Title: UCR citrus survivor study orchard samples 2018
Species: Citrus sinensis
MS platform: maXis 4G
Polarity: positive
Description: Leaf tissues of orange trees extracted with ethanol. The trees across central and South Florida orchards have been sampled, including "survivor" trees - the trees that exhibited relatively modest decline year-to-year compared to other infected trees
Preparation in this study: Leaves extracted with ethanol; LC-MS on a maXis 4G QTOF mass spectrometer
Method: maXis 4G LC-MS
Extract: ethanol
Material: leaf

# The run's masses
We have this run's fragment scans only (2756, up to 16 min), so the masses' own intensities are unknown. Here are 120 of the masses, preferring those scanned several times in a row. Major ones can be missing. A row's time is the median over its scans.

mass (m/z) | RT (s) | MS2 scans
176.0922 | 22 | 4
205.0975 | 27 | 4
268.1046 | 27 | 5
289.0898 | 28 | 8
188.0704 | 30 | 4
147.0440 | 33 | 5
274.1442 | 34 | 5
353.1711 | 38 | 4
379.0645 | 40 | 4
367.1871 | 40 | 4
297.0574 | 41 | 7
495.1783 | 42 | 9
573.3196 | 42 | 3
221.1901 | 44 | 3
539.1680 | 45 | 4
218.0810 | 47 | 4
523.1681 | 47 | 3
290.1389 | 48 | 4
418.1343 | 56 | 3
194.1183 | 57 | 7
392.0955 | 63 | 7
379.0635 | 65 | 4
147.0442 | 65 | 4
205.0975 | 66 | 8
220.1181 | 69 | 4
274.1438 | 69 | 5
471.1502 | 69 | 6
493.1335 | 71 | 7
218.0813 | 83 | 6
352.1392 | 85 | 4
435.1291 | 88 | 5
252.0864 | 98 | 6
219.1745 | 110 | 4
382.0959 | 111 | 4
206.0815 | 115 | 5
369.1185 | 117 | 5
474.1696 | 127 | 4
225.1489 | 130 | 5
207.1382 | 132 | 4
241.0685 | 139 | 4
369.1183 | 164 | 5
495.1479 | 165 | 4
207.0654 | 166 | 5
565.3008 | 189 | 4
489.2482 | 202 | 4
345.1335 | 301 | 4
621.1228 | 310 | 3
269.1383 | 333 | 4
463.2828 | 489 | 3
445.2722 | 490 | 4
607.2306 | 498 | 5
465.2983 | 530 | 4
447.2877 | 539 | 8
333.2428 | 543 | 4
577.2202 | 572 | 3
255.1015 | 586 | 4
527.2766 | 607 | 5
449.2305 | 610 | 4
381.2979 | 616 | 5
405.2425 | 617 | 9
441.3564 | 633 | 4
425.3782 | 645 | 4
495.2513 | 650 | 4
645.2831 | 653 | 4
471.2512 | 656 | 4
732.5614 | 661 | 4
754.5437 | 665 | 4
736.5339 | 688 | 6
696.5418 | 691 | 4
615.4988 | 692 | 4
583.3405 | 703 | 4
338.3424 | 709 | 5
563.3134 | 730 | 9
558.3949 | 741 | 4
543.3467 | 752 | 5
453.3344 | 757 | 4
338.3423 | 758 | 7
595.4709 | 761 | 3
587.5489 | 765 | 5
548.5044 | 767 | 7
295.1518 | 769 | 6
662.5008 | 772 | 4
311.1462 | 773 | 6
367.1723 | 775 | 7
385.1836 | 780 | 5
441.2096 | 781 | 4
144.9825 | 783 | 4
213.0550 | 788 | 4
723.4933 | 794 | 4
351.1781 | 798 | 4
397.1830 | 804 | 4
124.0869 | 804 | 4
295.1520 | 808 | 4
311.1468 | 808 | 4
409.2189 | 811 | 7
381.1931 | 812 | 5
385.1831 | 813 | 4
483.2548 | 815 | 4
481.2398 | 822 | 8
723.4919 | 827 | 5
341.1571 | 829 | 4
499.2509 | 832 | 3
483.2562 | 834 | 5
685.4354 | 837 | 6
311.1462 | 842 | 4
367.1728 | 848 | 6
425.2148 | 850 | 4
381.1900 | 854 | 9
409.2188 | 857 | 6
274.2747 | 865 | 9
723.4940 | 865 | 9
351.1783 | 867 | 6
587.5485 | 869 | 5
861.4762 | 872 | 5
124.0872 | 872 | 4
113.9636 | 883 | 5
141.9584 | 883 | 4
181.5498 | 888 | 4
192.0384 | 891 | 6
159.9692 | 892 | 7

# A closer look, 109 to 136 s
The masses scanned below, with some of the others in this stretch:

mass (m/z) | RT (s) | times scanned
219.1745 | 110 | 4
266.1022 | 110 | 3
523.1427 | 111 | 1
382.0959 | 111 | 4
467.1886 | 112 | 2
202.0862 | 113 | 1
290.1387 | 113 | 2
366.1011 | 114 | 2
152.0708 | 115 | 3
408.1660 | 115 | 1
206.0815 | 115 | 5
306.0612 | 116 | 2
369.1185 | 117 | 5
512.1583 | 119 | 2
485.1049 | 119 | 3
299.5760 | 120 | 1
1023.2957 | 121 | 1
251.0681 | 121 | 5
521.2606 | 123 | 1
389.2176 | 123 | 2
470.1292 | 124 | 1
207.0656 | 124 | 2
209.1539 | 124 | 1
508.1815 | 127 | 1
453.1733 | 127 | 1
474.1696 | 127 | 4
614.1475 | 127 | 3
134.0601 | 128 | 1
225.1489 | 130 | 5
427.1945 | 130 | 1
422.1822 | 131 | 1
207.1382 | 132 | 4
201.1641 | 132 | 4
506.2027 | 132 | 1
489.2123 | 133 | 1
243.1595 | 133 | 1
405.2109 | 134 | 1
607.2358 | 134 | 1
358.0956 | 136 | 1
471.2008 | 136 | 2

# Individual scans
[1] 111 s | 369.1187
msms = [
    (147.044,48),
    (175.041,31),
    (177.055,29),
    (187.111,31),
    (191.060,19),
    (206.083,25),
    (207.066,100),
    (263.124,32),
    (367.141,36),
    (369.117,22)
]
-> Composition C17H21O9+; not identified further. Possibly formed in the source.

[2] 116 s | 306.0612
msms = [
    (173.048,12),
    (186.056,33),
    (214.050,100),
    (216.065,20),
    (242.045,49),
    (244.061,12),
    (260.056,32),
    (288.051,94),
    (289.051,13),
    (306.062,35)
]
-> Likely formula C14H11NO7 ([M+H]+, ion C14H12NO7+).
Peaks:
173.048 C10H7NO2+•
214.050 C12H8NO3+ loss of C2H4O4
216.065 C12H10NO3+ loss of C2H2O4
242.045 C13H8NO4+ loss of CH2O2 + H2O
244.061 C13H10NO4+ loss of CH2O3
260.056 C13H10NO5+ loss of CH2O2
288.051 C14H10NO6+ loss of H2O
306.062 precursor
Ranked candidates for C14H11NO7 [M+H]+:
2-[(8-methoxy-2-oxochromen-3-yl)amino]but-2-enedioic acid, COc1cccc2cc(NC(=CC(=O)O)C(=O)O)c(=O)oc12, p=0.08
2-[(6-methoxy-2-oxochromen-3-yl)amino]but-2-enedioic acid, COc1ccc2oc(=O)c(NC(=CC(=O)O)C(=O)O)cc2c1, p=0.03
none of these, p=0.89

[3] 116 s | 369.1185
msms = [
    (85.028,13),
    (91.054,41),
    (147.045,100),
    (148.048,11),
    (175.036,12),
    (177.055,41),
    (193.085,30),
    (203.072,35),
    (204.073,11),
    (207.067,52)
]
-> Composition C17H21O9+; not identified further. A better scan would help confirm this.
Peaks:
85.028 C4H5O2+
91.054 C7H7+
147.045 C9H7O2+
177.055 C10H9O3+
193.085 C11H13O3+

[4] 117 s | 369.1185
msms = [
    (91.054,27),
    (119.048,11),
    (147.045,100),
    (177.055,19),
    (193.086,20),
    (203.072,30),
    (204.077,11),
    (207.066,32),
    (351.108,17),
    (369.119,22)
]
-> Likely formula C17H20O9 ([M+H]+, ion C17H21O9+). A better scan would help confirm this.
Peaks:
91.054 C7H7+
147.045 C9H7O2+
177.055 C10H9O3+
193.086 C11H13O3+
351.108 C17H19O8+ loss of H2O
369.119 precursor

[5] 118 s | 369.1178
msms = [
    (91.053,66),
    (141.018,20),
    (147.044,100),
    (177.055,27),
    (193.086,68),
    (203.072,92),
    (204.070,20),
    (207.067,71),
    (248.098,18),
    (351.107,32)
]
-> Composition C17H21O9+; not identified further. A better scan would help confirm this.

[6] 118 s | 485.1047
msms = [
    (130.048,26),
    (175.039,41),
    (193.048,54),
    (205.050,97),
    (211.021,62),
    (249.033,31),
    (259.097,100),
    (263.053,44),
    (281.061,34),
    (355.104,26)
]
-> [M+Na]+ of C22H22O11; a weak lead is Scoparin, COc1cc(-c2cc(=O)c3c(O)cc(O)c(C4OC(CO)C(O)C(O)C4O)c3o2)ccc1O or something close to it. Another ion of the same compound would help confirm this.
Peaks:
175.039 C10H7O3+
205.050 C11H9O4+
211.021 C7H8NaO6+
259.097 C15H15O4+
263.053 C11H12NaO6+
355.104 C16H19O9+

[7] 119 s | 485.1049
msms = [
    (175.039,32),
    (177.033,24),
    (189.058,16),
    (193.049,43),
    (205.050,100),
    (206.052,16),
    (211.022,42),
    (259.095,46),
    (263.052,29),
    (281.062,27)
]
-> [M+Na]+ of C22H22O11; a weak lead is Scoparin, COc1cc(-c2cc(=O)c3c(O)cc(O)c(C4OC(CO)C(O)C(O)C4O)c3o2)ccc1O or something close to it. Another ion of the same compound would help confirm this.
Peaks:
175.039 C10H7O3+
193.049 C10H9O4+
205.050 C11H9O4+
211.022 C7H8NaO6+
259.095 C13H16NaO4+
263.052 C11H12NaO6+
281.062 C11H14NaO7+

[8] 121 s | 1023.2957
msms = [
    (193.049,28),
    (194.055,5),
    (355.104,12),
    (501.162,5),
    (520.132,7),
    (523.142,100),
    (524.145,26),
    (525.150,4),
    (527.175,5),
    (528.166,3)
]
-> Composition C44H56NaO26+; not identified further. Much of the strong signal is not assigned to this ion.

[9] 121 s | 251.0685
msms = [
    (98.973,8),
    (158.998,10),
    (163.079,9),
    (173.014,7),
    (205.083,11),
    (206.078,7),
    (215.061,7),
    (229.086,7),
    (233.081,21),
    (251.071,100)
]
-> Unassigned.

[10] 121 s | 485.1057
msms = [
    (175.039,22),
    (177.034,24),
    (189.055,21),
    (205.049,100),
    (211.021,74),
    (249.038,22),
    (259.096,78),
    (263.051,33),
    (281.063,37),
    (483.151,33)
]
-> Likely Scoparin, COc1cc(-c2cc(=O)c3c(O)cc(O)c(C4OC(CO)C(O)C(O)C4O)c3o2)ccc1O or a close isomer (C22H22O11, [M+Na]+). Another ion of the same compound would help confirm this.
Peaks:
175.039 C10H7O3+
189.055 C11H9O3+
205.049 C11H9O4+
211.021 C7H8NaO6+
259.096 C15H15O4+
281.063 C11H14NaO7+

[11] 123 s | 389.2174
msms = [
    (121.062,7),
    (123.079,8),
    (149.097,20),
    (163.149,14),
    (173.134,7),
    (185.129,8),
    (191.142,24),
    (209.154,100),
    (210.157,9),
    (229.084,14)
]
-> Likely formula C19H32O8 ([M+H]+, ion C19H33O8+). A better scan would help confirm this.
Peaks:
123.079 C8H11O+
149.097 C10H13O+
209.154 C13H21O2+
Ranked candidates for C19H32O8 [M+H]+:
5a,6a-Epoxy-7E-megastigmene-3a,9e-diol 3-glucoside, CC(O)C=CC12OC1(C)CC(OC1OC(CO)C(O)C(O)C1O)CC2(C)C, p=0.09
Dihydroroseoside, CC(C=CC1(O)C(C)CC(=O)CC1(C)C)OC1OC(CO)C(O)C(O)C1O, p=0.03
Rehmaionoside C, CC(=O)C=CC1(O)C(C)(C)CCCC1(C)OC1OC(CO)C(O)C(O)C1O, p=0.03
none of these, p=0.85

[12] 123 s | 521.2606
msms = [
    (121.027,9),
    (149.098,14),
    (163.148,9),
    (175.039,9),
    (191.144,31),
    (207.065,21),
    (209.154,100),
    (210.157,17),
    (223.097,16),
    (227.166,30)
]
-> Composition C24H41O12+; not identified further.
Peaks:
163.148 C12H19+
175.039 C10H7O3+
191.144 C13H19O+
207.065 C11H11O4+
209.154 C13H21O2+
223.097 C12H15O4+

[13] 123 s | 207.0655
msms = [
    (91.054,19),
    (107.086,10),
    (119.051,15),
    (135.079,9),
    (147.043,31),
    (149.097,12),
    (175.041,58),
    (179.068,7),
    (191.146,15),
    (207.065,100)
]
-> Composition C11H11O4+; not identified further. Possibly formed in the source.

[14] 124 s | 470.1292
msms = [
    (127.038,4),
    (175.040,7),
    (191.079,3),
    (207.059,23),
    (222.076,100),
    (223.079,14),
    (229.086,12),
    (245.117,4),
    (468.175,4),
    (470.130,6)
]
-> Likely formula C20H23NO12 ([M+H]+, ion C20H24NO12+).
Peaks:
127.038 C6H7O3+
175.040 C10H7O3+
222.076 C11H12NO4+
229.086 C14H13O3+
245.117 C15H17O3+
470.130 precursor

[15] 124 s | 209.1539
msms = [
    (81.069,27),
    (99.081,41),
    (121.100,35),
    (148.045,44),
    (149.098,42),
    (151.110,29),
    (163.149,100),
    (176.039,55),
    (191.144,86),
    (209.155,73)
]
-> Composition C13H21O2+; not identified further.

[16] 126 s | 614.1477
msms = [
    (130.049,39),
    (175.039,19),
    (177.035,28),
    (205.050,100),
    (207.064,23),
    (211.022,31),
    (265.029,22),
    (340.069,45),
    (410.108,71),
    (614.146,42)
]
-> Best ion formula, uncertain: C25H32N3O11S2+.
Peaks:
175.039 C10H7O3+
177.035 C8H7N3S+•
205.050 C11H9O4+
207.064 C9H9N3O3+•
614.146 precursor

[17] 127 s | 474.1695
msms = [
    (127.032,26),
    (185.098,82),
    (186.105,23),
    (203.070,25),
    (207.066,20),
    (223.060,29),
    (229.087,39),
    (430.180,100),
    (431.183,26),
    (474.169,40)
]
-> Formula candidates: C23H28N3O6S+, score 0.17. Neutral losses: CO2 to 430.180.

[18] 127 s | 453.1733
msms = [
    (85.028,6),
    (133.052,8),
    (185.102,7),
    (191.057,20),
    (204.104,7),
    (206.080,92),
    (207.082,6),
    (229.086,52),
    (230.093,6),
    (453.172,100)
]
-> Composition C20H30NaO10+; not identified further. Another ion of the same compound would help confirm this.

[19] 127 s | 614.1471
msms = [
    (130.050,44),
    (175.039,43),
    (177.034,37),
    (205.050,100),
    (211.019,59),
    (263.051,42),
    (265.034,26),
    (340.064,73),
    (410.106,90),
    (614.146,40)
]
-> Best ion formula, uncertain: C25H32N3O11S2+.
Peaks:
130.050 C5H8NO3+
175.039 C10H7O3+
205.050 C11H9O4+
211.019 C4H7N2O8+
614.146 precursor

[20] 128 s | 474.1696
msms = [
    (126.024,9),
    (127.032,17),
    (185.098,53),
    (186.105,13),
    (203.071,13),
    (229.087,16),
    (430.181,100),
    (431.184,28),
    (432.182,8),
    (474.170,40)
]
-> Formula candidates: C23H28N3O6S+, score 0.18. Neutral losses: CO2 to 430.181.

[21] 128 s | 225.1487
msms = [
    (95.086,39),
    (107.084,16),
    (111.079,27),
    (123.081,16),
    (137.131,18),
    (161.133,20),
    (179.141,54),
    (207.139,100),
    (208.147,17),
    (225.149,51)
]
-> Composition C13H21O3+; not identified further. A better scan would help confirm this.

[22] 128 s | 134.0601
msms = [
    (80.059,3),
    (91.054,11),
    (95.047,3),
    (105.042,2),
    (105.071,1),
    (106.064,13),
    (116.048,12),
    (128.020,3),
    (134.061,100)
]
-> Composition C8H8NO+; not identified further. A better scan would help confirm this.

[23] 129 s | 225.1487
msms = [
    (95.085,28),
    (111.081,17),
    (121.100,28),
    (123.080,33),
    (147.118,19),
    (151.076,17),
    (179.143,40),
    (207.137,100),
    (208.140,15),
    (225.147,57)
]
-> Neutral losses: H2O to 207.137, CH2O2 to 179.143. Small ions: 95.085 C7H11+.

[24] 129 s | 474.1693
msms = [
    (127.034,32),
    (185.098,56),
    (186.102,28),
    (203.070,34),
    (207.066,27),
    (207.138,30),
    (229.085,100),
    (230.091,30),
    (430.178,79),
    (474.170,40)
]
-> Neutral losses: CO2 to 430.178.

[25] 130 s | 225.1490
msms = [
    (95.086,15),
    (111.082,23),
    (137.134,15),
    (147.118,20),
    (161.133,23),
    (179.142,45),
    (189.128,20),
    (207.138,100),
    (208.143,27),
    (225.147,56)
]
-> Composition C13H21O3+; not identified further. A better scan would help confirm this.
Peaks:
95.086 C7H11+
147.118 C11H15+ loss of C2H6O3
161.133 C12H17+ loss of CH2O2 + H2O
179.142 C12H19O+ loss of CH2O2
189.128 C13H17O+ loss of 2 H2O
207.138 C13H19O2+ loss of H2O
225.147 precursor
Ranked candidates for C13H20O3 [M+H]+:
Cadopherone D, CCC(C)C1=C2C(=O)OCC2C(C)C(C)O1, p=0.09
Cadopherone A, CCC(C)C1=C2C(=O)OC(C)C(C)C2CO1, p=0.06
CC(=O)C=CC12OC1(C)CC(O)CC2(C)C, p=0.04
none of these, p=0.81

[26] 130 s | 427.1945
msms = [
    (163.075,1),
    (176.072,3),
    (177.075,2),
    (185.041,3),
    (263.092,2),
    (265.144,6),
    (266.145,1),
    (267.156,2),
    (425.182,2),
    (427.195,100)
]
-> Best ion formula, uncertain: C19H32NaO9+.

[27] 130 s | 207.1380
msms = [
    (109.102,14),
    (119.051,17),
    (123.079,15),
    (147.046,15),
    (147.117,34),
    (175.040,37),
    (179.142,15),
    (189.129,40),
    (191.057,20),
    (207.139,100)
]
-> Composition C13H19O2+; not identified further. A better scan would help confirm this.

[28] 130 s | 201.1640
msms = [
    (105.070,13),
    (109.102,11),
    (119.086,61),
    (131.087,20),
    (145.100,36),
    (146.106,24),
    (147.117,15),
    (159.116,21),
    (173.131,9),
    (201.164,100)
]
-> Composition C15H21+; not identified further.

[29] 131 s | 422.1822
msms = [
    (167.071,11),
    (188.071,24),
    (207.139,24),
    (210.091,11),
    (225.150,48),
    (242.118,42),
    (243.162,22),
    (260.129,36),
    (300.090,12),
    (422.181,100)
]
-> Likely formula C21H27NO8 ([M+H]+, ion C21H28NO8+). A better scan would help confirm this.
Peaks:
167.071 C9H11O3+
188.071 C11H10NO2+
207.139 C13H19O2+
210.091 C14H12NO+
225.150 C13H21O3+
242.118 C15H16NO2+
243.162 C16H21NO+•
260.129 C15H18NO3+
422.181 precursor

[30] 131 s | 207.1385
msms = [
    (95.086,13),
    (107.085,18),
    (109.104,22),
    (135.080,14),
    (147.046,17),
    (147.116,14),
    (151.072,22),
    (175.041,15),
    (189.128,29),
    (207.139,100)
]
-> Composition C13H19O2+; not identified further.

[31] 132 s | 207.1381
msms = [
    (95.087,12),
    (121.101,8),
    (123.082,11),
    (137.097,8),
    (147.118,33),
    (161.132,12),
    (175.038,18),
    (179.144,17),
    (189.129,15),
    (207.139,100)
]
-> Composition C13H19O2+; not identified further. A better scan would help confirm this.

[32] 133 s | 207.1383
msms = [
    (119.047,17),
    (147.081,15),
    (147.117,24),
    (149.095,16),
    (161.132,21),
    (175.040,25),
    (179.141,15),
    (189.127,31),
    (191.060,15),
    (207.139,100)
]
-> Composition C13H19O2+; not identified further. A better scan would help confirm this.

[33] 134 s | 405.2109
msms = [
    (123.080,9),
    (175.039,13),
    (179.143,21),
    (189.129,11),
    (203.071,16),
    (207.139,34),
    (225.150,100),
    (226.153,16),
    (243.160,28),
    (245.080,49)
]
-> Best ion formula, uncertain: C19H33O9+.

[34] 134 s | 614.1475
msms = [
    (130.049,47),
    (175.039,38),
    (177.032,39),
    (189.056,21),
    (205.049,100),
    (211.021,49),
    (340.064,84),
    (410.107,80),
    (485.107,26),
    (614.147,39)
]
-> Best ion formula, uncertain: C25H32N3O11S2+.
Peaks:
130.049 C5H8NO3+
175.039 C10H7O3+
177.032 C5H9N2O3S+
205.049 C11H9O4+
485.107 C20H25N2O8S2+
614.147 precursor

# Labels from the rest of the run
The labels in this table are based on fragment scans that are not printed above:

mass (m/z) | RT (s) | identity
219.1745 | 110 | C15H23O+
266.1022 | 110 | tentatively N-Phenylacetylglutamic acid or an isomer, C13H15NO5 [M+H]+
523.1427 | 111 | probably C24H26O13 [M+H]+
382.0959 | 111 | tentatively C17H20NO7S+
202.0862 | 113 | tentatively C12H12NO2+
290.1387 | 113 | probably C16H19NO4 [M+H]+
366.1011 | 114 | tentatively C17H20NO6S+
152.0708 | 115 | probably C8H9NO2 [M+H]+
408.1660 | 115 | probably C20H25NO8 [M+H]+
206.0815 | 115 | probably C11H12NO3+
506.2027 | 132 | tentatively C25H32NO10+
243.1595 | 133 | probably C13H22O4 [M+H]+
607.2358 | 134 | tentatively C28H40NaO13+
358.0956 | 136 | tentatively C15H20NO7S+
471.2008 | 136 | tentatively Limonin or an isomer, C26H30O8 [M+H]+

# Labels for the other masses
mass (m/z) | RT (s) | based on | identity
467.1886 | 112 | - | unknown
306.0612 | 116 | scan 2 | probably C14H11NO7 [M+H]+
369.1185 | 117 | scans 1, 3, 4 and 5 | probably C17H20O9 [M+H]+
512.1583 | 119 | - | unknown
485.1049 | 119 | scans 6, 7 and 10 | likely Scoparin or an isomer, C22H22O11 [M+Na]+
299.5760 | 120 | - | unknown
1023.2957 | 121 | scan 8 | probably C44H56NaO26+ (the spectrum may be mixed)
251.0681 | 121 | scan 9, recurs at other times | unknown (perhaps background, or a peak's tail)
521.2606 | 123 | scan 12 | C24H41O12+
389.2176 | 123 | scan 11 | probably C19H32O8 [M+H]+
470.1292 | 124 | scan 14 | probably C20H23NO12 [M+H]+
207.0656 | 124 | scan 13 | probably C11H11O4+
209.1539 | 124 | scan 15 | probably C13H21O2+
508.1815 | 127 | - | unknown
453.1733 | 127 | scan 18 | probably C20H30NaO10+
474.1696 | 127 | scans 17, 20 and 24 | unknown
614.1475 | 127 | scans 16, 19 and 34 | tentatively C25H32N3O11S2+
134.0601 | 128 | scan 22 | probably C8H8NO+
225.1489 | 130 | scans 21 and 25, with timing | probably [M+H-H2O]+ of the molecule that gives 243.1595 (C13H22O4)
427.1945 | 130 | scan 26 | tentatively C19H32NaO9+
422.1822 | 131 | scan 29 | probably C21H27NO8 [M+H]+
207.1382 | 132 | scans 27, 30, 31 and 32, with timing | probably [M+H-2H2O]+ of the molecule that gives 243.1595 (C13H22O4)
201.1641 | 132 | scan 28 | probably C15H21+
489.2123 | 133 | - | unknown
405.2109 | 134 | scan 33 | tentatively C19H33O9+

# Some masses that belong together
- At 133 s, 3 masses probably come from one molecule, C13H22O4: 243.1595 [M+H]+, 225.1489 [M+H-H2O]+ and 207.1382 [M+H-2H2O]+.